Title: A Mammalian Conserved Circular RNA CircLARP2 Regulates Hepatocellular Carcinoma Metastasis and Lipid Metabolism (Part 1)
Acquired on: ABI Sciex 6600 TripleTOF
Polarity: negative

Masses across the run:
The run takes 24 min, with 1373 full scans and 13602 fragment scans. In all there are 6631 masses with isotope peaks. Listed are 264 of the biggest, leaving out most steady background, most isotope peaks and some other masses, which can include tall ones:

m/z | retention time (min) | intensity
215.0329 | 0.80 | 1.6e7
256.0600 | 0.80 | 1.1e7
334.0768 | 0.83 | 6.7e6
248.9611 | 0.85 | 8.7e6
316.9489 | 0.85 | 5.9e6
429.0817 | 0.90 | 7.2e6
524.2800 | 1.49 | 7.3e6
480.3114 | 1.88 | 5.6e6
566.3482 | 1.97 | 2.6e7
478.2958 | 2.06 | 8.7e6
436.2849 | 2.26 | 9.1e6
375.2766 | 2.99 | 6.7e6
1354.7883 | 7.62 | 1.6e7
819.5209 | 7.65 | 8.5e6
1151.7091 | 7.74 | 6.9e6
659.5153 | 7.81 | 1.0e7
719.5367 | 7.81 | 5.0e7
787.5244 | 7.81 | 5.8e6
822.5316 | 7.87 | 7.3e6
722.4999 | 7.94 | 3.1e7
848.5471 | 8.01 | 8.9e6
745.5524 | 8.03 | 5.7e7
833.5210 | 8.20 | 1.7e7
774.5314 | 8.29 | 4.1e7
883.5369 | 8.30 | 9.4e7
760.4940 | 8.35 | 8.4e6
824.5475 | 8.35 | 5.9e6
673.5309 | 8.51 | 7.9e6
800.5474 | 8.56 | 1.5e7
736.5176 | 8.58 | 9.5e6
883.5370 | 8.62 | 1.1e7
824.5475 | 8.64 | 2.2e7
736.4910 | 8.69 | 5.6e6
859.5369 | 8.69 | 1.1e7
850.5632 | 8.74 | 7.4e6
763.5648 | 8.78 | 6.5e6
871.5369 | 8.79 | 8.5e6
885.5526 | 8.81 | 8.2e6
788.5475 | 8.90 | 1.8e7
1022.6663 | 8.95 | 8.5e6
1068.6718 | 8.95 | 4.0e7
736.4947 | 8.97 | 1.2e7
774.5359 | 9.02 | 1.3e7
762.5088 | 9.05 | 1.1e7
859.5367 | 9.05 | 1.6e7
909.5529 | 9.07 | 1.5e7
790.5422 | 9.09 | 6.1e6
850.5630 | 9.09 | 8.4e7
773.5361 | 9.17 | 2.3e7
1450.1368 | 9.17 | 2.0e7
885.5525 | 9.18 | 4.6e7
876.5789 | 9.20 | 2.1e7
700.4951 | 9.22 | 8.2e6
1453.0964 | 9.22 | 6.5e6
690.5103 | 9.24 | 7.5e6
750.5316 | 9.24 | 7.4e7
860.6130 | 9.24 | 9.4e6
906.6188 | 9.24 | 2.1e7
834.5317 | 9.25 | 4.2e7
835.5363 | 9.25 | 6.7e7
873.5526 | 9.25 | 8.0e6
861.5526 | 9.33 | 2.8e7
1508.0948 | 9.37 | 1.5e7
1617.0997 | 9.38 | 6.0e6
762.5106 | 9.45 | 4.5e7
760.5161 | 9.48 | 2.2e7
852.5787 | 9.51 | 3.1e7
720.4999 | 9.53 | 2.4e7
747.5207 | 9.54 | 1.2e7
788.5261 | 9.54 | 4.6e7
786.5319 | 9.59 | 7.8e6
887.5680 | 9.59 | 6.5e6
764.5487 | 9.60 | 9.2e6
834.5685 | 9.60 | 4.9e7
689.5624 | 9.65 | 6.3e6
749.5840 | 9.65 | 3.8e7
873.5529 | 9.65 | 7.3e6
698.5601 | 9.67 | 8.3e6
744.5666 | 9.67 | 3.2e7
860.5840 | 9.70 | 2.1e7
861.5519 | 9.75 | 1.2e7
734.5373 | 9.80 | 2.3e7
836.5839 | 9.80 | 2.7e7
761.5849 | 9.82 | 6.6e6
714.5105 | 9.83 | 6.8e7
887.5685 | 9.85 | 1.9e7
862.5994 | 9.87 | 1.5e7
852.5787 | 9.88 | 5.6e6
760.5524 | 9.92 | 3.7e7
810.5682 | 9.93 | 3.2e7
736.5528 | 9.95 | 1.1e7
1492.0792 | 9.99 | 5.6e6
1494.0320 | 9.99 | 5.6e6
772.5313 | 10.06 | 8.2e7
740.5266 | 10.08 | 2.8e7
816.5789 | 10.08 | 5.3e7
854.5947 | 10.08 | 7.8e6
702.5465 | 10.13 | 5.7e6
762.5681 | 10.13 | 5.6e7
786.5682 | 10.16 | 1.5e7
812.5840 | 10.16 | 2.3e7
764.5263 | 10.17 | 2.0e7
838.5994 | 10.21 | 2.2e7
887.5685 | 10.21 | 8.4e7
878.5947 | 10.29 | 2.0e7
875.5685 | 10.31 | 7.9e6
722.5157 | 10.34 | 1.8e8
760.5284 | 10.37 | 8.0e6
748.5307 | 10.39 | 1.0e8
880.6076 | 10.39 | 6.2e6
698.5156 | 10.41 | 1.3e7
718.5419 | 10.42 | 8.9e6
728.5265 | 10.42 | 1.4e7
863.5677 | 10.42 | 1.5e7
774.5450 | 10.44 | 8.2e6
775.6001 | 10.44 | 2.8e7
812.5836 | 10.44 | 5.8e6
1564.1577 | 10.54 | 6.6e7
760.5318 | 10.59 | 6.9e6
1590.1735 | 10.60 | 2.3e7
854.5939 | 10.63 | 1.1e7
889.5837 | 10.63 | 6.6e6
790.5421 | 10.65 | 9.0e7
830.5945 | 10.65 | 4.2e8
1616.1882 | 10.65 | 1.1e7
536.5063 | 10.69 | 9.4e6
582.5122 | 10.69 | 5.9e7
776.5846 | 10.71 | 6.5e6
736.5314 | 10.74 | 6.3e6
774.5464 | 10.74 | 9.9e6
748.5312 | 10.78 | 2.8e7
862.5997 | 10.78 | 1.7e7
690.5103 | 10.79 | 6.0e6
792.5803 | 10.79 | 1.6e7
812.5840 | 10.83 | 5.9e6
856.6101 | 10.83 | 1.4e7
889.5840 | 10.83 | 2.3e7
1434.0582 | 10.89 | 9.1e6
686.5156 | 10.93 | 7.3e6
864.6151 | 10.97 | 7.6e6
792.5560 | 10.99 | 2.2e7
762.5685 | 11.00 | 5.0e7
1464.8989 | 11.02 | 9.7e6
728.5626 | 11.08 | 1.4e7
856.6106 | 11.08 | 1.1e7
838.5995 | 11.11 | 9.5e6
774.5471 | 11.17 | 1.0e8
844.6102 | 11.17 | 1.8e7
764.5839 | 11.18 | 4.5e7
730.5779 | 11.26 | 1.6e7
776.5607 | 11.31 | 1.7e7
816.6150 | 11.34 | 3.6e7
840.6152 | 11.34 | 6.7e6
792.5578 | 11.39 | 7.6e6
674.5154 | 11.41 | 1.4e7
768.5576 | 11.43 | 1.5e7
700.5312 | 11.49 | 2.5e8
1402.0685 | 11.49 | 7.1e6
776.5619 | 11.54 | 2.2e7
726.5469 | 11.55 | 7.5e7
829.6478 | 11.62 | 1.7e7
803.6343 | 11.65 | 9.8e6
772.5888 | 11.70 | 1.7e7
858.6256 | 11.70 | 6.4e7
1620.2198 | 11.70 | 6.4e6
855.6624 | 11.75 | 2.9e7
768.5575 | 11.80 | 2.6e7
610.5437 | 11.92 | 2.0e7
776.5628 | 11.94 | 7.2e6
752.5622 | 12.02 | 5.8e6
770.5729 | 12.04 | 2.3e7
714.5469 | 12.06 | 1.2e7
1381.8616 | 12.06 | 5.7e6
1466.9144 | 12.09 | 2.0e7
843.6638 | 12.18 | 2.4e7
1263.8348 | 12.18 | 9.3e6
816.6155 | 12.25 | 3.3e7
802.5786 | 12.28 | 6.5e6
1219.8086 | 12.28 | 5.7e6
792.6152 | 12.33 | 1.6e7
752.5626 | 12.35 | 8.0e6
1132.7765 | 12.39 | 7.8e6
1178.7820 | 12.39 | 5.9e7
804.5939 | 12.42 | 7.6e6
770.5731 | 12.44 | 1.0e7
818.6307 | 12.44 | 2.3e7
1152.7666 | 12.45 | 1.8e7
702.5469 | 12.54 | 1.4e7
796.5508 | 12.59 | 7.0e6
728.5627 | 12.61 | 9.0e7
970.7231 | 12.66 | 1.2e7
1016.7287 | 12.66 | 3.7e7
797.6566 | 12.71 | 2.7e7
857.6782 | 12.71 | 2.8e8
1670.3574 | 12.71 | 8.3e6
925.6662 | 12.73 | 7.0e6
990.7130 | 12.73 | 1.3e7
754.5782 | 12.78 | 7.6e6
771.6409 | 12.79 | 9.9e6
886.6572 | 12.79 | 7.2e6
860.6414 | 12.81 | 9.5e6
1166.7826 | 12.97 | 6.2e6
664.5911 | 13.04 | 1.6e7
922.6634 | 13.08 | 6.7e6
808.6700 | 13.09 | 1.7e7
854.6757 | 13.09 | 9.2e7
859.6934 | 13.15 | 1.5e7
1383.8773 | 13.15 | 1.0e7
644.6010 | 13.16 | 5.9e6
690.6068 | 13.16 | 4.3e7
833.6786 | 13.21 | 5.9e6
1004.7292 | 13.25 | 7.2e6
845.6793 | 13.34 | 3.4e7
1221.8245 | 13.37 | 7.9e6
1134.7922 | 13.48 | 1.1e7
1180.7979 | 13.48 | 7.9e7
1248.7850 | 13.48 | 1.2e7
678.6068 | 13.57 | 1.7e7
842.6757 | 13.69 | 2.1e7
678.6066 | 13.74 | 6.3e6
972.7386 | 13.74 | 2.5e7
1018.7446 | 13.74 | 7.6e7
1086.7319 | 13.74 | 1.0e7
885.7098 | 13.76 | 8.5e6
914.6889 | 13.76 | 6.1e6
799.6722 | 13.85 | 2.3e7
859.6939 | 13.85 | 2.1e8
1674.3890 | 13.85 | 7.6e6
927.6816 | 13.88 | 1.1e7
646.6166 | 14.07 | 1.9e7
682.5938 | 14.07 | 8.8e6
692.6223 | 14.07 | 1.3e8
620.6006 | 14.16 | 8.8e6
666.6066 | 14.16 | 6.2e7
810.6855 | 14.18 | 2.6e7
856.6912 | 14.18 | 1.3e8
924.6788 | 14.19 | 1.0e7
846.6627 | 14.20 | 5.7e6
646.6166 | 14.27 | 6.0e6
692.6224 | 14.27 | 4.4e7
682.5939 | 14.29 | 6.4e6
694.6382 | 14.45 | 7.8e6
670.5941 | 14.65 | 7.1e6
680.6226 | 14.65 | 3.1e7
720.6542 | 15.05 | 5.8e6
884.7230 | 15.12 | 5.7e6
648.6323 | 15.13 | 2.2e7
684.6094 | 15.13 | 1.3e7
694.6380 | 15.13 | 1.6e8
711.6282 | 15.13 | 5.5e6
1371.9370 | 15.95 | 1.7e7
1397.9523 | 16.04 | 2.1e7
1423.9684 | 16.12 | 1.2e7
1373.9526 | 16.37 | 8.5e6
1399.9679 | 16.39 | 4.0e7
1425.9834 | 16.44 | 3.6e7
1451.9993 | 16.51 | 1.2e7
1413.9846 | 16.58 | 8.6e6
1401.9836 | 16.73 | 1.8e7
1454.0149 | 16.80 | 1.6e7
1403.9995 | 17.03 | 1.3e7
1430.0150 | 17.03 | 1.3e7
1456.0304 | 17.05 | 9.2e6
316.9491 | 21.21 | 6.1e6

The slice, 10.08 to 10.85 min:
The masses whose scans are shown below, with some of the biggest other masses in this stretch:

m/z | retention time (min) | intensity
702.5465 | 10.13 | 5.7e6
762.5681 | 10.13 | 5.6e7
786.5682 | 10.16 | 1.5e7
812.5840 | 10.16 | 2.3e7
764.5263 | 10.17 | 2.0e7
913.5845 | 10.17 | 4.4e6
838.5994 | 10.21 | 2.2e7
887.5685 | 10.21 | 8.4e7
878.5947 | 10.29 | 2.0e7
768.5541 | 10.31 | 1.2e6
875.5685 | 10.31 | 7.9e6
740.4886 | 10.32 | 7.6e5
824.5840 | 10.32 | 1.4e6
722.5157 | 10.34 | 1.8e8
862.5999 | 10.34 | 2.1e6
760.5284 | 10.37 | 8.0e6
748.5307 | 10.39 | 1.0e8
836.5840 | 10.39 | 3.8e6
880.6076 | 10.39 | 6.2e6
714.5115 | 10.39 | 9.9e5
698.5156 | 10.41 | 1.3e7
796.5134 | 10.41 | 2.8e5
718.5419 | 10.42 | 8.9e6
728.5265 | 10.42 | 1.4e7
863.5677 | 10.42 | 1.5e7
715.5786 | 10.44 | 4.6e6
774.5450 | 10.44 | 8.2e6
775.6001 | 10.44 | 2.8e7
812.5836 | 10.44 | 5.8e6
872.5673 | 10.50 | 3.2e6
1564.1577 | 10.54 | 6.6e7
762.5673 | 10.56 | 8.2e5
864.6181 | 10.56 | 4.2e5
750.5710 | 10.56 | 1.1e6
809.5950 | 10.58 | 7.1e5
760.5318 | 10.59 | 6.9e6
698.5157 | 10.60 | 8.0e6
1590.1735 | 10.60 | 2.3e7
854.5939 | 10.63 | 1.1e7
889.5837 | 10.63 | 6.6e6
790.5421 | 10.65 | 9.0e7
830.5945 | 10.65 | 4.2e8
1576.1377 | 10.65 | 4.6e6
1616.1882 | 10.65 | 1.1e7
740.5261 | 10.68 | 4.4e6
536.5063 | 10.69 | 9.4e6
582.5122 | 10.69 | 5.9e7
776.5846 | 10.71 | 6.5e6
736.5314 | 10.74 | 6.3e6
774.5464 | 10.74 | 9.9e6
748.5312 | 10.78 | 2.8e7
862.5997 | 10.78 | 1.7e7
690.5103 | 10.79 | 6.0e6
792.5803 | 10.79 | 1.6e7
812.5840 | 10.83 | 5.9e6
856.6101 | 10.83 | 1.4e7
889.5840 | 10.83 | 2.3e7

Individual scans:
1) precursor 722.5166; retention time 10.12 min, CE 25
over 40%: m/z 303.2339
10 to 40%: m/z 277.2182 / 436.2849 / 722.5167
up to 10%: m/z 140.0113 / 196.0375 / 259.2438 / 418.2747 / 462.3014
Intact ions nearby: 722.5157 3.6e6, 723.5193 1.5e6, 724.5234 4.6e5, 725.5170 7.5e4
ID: Likely formula C41H74NO7P ([M-H]-, ion C41H73NO7P-). Estimated probability 1.00. Class: Glycerophospholipids.
Peak formulas, by exact mass:
722.5167 = C41H73NO7P- (precursor)
436.2849 = C21H43NO6P-
303.2339 = C20H31O2-
277.2182 = C18H29O2-

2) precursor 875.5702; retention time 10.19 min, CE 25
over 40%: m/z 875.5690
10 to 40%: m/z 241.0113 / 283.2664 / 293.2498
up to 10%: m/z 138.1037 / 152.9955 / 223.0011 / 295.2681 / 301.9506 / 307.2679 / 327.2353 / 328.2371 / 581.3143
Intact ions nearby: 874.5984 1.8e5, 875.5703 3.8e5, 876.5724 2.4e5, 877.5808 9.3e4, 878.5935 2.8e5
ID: phosphatidylinositol; PI 18:0_19:2; C46H85O13P; [M-H]-.
Peak formulas, by exact mass:
875.5690 = C46H84O13P- (precursor)
293.2498 = C19H33O2-
223.0011 = C6H8O7P-
152.9955 = C3H6O5P-

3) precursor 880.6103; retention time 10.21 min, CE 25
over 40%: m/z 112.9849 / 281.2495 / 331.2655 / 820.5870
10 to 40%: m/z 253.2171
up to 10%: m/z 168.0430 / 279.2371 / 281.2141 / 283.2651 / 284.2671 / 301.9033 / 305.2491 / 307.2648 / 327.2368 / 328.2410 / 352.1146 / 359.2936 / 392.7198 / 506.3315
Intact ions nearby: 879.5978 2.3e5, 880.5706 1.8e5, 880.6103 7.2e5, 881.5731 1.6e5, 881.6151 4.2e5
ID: Fragments are those of a phosphatidylcholine. Mass fits PC 18:1_22:4, C48H86NO8P, as [M+HCOO]-. Chain lengths come from the fragments; sn-positions and double-bond positions are open.
Peak formulas, by exact mass:
820.5870 = C47H83NO8P- (loss of C2H4O2)
331.2655 = C22H35O2-
307.2648 = C20H35O2-
305.2491 = C20H33O2-
283.2651 = C18H35O2-
281.2495 = C18H33O2-
253.2171 = C16H29O2-

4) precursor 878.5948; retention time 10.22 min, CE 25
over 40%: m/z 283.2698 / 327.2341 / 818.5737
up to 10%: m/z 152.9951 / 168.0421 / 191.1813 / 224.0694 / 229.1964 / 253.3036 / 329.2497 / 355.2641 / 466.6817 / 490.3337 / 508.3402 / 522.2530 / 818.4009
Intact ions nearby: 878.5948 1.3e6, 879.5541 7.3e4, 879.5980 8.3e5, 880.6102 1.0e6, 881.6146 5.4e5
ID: The ion is C49H85NO10P-. Estimated probability 1.00. Class: Glycerophospholipids.
Peak formulas, by exact mass:
818.5737 = C47H81NO8P- (loss of C2H4O2)
329.2497 = C22H33O2-
327.2341 = C22H31O2-
229.1964 = C17H25-
224.0694 = C7H15NO5P-

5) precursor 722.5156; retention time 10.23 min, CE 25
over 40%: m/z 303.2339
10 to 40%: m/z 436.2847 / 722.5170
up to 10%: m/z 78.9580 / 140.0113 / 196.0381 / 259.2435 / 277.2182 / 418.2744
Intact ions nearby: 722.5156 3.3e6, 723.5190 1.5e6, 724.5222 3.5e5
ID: The ion is C41H73NO7P-. Estimated probability 1.00. Class: Glycerophospholipids.
Peak formulas, by exact mass:
722.5170 = C41H73NO7P- (precursor)
436.2847 = C21H43NO6P-
418.2744 = C21H41NO5P-
303.2339 = C20H31O2-
259.2435 = C19H31-

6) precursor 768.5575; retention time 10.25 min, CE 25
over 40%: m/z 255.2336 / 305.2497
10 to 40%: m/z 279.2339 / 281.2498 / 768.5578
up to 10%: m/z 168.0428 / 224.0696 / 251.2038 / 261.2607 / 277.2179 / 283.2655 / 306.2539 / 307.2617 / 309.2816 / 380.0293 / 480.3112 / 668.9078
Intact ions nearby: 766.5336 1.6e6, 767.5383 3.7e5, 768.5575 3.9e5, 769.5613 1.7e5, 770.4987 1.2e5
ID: Lipid PE 38:3 (C43H80NO8P, [M-H]-); chains and positions are not fixed. Estimated probability 0.96.
Peak formulas, by exact mass:
768.5578 = C43H79NO8P- (precursor)
480.3112 = C23H47NO7P-
305.2497 = C20H33O2-
281.2498 = C18H33O2-
279.2339 = C18H31O2-
277.2179 = C18H29O2-
255.2336 = C16H31O2-
168.0428 = C4H11NO4P-

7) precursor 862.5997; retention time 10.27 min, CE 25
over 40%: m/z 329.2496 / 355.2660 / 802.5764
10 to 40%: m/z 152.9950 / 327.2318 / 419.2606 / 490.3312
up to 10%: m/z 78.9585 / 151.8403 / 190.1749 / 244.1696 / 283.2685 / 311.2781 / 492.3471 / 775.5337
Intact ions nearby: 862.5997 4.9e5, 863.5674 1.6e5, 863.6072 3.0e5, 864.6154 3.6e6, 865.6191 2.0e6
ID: Likely formula C48H84NO7P ([M+HCOO]-, ion C49H85NO9P-). Estimated probability 0.96. Class: Glycerophospholipids.
Peak formulas, by exact mass:
802.5764 = C47H81NO7P- (loss of C2H4O2)
492.3471 = C25H51NO6P-
490.3312 = C25H49NO6P-
419.2606 = C28H35O3-
355.2660 = C24H35O2-
329.2496 = C22H33O2-
327.2318 = C15H36O5P-
78.9585 = O3P-

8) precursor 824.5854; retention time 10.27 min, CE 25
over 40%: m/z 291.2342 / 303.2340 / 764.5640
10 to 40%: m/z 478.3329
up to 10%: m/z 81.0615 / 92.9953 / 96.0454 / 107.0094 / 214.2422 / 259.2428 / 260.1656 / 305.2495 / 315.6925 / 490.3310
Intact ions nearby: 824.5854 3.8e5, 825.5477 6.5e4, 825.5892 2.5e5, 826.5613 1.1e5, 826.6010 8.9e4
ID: Likely formula C45H82NO7P ([M+HCOO]-, ion C46H83NO9P-). Estimated probability 0.95. Class: Glycerophospholipids.
Peak formulas, by exact mass:
764.5640 = C44H79NO7P- (loss of C2H4O2)
490.3310 = C25H49NO6P-
478.3329 = C24H49NO6P-
305.2495 = C20H33O2-
303.2340 = C20H31O2-
291.2342 = C19H31O2-
260.1656 = C16H22NO2-
96.0454 = C5H6NO-

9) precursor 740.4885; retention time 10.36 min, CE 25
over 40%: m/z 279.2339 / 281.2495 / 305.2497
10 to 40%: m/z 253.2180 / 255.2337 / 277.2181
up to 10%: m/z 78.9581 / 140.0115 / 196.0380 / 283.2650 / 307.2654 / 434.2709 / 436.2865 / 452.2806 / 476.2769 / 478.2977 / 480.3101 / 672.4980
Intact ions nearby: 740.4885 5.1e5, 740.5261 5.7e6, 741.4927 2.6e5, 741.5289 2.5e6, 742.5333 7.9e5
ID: Ranked ion formulas (unconfirmed): C42H66N3O8- 0.60. Top candidate: [M-H]- of C42H67N3O8. Under C42H66N3O8-: fragments: 452.2806 C28H38NO4-, 305.2497 C20H33O2-, 283.2650 C18H35O2-, 281.2495 C18H33O2-, 279.2339 C18H31O2-, 277.2181 C18H29O2-, 255.2337 C16H31O2-, 253.2180 C16H29O2-. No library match. The spectrum may be mixed.

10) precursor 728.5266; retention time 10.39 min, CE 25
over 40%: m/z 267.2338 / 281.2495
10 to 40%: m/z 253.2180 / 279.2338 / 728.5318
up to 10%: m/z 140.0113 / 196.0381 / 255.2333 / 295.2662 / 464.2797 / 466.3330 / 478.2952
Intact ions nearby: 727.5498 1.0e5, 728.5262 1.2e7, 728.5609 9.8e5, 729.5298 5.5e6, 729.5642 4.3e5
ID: Level 3: PE 17:1_18:1 | C40H76NO8P | [M-H]-.
Peak formulas, by exact mass:
728.5318 = C40H75NO8P- (precursor)
281.2495 = C18H33O2-
279.2338 = C18H31O2-
267.2338 = C17H31O2-
253.2180 = C16H29O2-

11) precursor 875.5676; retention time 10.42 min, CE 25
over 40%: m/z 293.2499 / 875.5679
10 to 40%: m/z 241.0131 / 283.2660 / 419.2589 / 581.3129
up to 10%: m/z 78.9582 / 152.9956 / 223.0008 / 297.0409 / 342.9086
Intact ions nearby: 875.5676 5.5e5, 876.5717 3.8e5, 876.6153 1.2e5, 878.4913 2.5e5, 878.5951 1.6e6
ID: PI 18:0_19:2, C46H85O13P, [M-H]-; phosphatidylinositol by its class-specific fragments.
Peak formulas, by exact mass:
875.5679 = C46H84O13P- (precursor)
581.3129 = C27H50O11P-
419.2589 = C21H40O6P-
297.0409 = C16H9O6-
293.2499 = C19H33O2-
283.2660 = C18H35O2-
241.0131 = C6H10O8P-
152.9956 = C3H6O5P-

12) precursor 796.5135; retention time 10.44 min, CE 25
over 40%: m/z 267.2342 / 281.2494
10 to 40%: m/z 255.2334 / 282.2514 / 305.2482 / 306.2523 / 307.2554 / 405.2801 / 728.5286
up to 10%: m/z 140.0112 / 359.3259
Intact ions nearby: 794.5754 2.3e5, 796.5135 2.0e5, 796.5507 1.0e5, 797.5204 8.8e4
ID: Comes out with scan 10, and together they fit one molecule, C40H76NO8P, as [M-H]- there and [M-H+HCOONa]- here. So this ion is probably C41H76NNaO10P-.
Peak formulas, by exact mass:
405.2801 = C28H37O2-
281.2494 = C18H33O2-
267.2342 = C17H31O2-
255.2334 = C16H31O2-

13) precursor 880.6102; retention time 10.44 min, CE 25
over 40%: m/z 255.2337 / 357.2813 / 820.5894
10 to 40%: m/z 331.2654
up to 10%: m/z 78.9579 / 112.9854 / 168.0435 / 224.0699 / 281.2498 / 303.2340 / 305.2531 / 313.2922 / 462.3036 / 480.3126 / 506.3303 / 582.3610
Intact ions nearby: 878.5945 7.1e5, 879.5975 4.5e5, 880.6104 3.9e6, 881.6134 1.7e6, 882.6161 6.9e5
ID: Fragments are those of a phosphatidylcholine. Mass fits PC 16:0_24:5, C48H86NO8P, as [M+HCOO]-.
Peak formulas, by exact mass:
820.5894 = C47H83NO8P- (loss of C2H4O2)
480.3126 = C30H42NO4-
357.2813 = C24H37O2-
331.2654 = C22H35O2-
303.2340 = C20H31O2-
281.2498 = C18H33O2-
255.2337 = C16H31O2-
168.0435 = C4H11NO4P-

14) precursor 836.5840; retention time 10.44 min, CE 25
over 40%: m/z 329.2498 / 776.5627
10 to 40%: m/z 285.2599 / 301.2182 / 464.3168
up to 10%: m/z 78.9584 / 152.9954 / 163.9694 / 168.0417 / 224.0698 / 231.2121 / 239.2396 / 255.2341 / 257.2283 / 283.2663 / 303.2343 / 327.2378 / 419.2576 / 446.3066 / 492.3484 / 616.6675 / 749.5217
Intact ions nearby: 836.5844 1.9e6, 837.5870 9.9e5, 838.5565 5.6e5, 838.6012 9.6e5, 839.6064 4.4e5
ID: Likely formula C46H82NO7P ([M+HCOO]-, ion C47H83NO9P-). Estimated probability 0.95. Class: Glycerophospholipids.
Peak formulas, by exact mass:
776.5627 = C45H79NO7P- (loss of C2H4O2)
492.3484 = C25H51NO6P-
464.3168 = C23H47NO6P-
329.2498 = C22H33O2-
303.2343 = C20H31O2-
301.2182 = C20H29O2-
285.2599 = C21H33-
257.2283 = C19H29-

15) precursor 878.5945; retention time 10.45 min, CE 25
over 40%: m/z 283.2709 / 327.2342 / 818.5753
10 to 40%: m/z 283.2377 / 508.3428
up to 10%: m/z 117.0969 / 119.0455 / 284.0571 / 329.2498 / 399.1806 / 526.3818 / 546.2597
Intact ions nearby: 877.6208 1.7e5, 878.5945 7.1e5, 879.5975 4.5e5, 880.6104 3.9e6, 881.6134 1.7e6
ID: The ion is C49H85NO10P-.

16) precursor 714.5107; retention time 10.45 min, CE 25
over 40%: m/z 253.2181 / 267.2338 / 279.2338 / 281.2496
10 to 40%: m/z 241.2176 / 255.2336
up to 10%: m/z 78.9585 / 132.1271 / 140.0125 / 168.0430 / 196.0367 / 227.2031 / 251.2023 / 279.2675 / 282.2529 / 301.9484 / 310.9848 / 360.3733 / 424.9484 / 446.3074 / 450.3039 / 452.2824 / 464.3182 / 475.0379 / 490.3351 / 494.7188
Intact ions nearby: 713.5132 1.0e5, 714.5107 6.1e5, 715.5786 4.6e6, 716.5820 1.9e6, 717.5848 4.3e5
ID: Lipid: PE 34:2 (C39H74NO8P, [M-H]-).
Peak formulas, by exact mass:
281.2496 = C18H33O2-
279.2338 = C18H31O2-
267.2338 = C17H31O2-
255.2336 = C16H31O2-
253.2181 = C16H29O2-
251.2023 = C16H27O2-
241.2176 = C15H29O2-
168.0430 = C4H11NO4P-
78.9585 = O3P-

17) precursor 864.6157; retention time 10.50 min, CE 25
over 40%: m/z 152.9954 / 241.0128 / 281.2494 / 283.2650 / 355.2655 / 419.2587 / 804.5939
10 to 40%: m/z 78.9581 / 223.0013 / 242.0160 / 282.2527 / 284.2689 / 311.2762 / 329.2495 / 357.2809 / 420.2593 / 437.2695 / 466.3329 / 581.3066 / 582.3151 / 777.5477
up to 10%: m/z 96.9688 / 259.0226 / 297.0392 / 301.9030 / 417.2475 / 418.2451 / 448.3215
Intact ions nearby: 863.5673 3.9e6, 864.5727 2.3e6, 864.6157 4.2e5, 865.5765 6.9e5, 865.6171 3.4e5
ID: Best ion formula, uncertain: C49H87NO9P-. The spectrum may be mixed.
Peak formulas, by exact mass:
804.5939 = C47H83NO7P- (loss of C2H4O2)
777.5477 = C45H78O8P- (loss of C4H9NO)
448.3215 = C23H47NO5P-
437.2695 = C21H42O7P-
419.2587 = C21H40O6P-
357.2809 = C24H37O2-
355.2655 = C24H35O2-
329.2495 = C22H33O2-
311.2762 = C23H35-
297.0392 = C9H14O9P-
283.2650 = C18H35O2-
281.2494 = C18H33O2-
259.0226 = C6H12O9P-
241.0128 = C6H10O8P-
223.0013 = C6H8O7P-
152.9954 = C3H6O5P-

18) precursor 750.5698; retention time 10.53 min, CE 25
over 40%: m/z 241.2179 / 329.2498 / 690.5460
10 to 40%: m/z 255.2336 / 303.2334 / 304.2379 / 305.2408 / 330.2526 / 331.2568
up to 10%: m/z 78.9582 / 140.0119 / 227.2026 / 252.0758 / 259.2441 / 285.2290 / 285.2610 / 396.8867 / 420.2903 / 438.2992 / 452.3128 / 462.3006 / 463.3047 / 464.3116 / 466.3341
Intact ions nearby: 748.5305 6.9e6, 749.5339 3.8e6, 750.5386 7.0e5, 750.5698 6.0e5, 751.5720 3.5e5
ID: Tentatively the lipid PC O-31:0 (C39H80NO7P, [M+HCOO]-). Estimated probability 0.53. The spectrum may be mixed.
Peak formulas, by exact mass:
690.5460 = C38H77NO7P- (loss of C2H4O2)
438.2992 = C21H45NO6P-
329.2498 = C22H33O2-
303.2334 = C20H31O2-
255.2336 = C16H31O2-
241.2179 = C15H29O2-
227.2026 = C14H27O2-

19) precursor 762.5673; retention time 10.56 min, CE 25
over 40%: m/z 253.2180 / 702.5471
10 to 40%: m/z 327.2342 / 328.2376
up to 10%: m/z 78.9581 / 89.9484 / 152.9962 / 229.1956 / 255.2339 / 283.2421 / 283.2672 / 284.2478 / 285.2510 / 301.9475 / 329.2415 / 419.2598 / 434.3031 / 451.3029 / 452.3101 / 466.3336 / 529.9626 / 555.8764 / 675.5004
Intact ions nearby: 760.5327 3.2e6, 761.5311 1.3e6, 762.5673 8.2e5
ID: Tentatively the lipid PC O-32:1 (C40H80NO7P, [M+HCOO]-). Estimated probability 0.70.
Peak formulas, by exact mass:
702.5471 = C39H77NO7P- (loss of C2H4O2)
675.5004 = C37H72O8P- (loss of C4H9NO)
419.2598 = C28H35O3-
327.2342 = C22H31O2-
255.2339 = C16H31O2-
253.2180 = C16H29O2-
152.9962 = C3H6O5P-

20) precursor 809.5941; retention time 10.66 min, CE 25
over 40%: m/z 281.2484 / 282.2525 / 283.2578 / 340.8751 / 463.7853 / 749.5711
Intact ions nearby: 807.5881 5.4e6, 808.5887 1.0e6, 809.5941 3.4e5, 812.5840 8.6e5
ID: Best ion formula, uncertain: C43H86O11P-.

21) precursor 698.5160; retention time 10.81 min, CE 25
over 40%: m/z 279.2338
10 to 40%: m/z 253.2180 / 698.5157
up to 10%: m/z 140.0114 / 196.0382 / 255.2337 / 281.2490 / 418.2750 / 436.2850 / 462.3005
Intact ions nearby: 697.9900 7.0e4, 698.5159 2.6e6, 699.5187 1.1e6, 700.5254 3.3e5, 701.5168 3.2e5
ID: Likely formula C39H74NO7P ([M-H]-, ion C39H73NO7P-). Estimated probability 1.00. Class: Glycerophospholipids.
Peak formulas, by exact mass:
698.5157 = C39H73NO7P- (precursor)
436.2850 = C21H43NO6P-
279.2338 = C18H31O2-
255.2337 = C16H31O2-
253.2180 = C16H29O2-

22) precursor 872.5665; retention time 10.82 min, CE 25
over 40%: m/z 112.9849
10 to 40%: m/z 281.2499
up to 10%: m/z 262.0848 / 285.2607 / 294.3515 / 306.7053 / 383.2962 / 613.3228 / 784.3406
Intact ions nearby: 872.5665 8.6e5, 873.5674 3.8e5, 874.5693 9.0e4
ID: The ion is C44H82F3NO10P-. Estimated probability 0.92. Class: Glycerophospholipids. Another ion of the same compound would help confirm this.
Peak formulas, by exact mass:
383.2962 = C26H39O2-
281.2499 = C18H33O2-

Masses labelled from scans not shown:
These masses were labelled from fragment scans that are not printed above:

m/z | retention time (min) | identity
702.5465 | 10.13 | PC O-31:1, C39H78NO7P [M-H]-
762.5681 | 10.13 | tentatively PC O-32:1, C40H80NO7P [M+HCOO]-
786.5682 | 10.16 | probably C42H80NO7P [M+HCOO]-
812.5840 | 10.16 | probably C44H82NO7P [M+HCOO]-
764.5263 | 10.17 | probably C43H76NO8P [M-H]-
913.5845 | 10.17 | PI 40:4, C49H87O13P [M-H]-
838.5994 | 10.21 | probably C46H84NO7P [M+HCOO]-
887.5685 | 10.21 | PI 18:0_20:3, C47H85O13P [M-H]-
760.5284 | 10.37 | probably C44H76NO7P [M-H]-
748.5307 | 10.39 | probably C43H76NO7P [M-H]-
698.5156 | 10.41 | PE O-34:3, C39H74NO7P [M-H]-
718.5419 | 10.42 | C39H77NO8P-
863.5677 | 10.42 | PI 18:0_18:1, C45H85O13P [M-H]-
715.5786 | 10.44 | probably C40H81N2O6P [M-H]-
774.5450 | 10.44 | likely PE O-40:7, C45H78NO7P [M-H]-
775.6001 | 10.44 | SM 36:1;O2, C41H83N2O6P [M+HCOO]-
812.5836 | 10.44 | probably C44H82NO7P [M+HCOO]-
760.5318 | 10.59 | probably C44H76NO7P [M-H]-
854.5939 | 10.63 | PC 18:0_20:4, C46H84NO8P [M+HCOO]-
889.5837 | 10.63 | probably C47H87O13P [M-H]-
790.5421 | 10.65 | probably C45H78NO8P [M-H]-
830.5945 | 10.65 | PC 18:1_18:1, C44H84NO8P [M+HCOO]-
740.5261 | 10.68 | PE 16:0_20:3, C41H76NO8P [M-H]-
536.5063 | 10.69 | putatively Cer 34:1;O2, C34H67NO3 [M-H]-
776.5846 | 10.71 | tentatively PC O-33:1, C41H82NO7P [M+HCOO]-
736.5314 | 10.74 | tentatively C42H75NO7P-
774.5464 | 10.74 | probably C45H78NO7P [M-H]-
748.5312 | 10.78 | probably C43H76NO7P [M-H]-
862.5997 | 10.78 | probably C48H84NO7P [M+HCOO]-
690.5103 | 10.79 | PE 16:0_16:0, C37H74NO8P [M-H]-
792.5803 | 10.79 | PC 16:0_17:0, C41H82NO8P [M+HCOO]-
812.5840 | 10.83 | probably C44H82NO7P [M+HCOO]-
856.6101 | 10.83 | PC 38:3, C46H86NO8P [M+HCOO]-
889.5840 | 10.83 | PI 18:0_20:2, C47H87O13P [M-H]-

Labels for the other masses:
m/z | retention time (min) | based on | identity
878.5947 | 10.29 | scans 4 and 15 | C49H85NO10P-
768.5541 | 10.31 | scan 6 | PE 38:3, C43H80NO8P [M-H]-
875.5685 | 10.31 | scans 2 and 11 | PI 18:0_19:2, C46H85O13P [M-H]-
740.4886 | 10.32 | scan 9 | unknown
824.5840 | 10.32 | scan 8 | probably C45H82NO7P [M+HCOO]-
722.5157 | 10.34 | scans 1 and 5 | probably C41H74NO7P [M-H]-
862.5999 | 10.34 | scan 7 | probably C48H84NO7P [M+HCOO]-
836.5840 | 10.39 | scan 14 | probably C46H82NO7P [M+HCOO]-
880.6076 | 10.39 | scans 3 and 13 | PC 18:1_22:4, C48H86NO8P [M+HCOO]-
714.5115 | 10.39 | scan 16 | PE 34:2, C39H74NO8P [M-H]-
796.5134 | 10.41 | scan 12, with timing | probably [M-H+HCOONa]- of the molecule that gives 728.5265 (PE 17:1_18:1)
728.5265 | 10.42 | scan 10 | PE 17:1_18:1, C40H76NO8P [M-H]-
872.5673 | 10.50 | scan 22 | probably C44H82F3NO10P-
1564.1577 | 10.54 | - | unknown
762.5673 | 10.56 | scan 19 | tentatively PC O-32:1, C40H80NO7P [M+HCOO]-
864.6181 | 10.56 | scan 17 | tentatively C49H87NO9P- (the spectrum may be mixed)
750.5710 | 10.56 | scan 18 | tentatively PC O-31:0, C39H80NO7P [M+HCOO]- (the spectrum may be mixed)
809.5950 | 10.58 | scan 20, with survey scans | probably an isotope peak of 804.5789, and not the ion that its scan alone suggests
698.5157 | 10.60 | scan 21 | probably C39H74NO7P [M-H]-
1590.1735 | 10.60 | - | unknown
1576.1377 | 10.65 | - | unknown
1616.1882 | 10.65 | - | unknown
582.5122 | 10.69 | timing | probably [M+HCOO]- of the molecule that gives 536.5063 (putatively Cer 34:1;O2)

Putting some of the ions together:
- At 10.42 min, 2 masses probably come from one molecule, PE 17:1_18:1 (C40H76NO8P): 728.5265 [M-H]- and 796.5134 [M-H+HCOONa]-.
- At 10.69 min, 2 masses probably come from one molecule, putatively Cer 34:1;O2 (C34H67NO3): 536.5063 [M-H]- and 582.5122 [M+HCOO]-.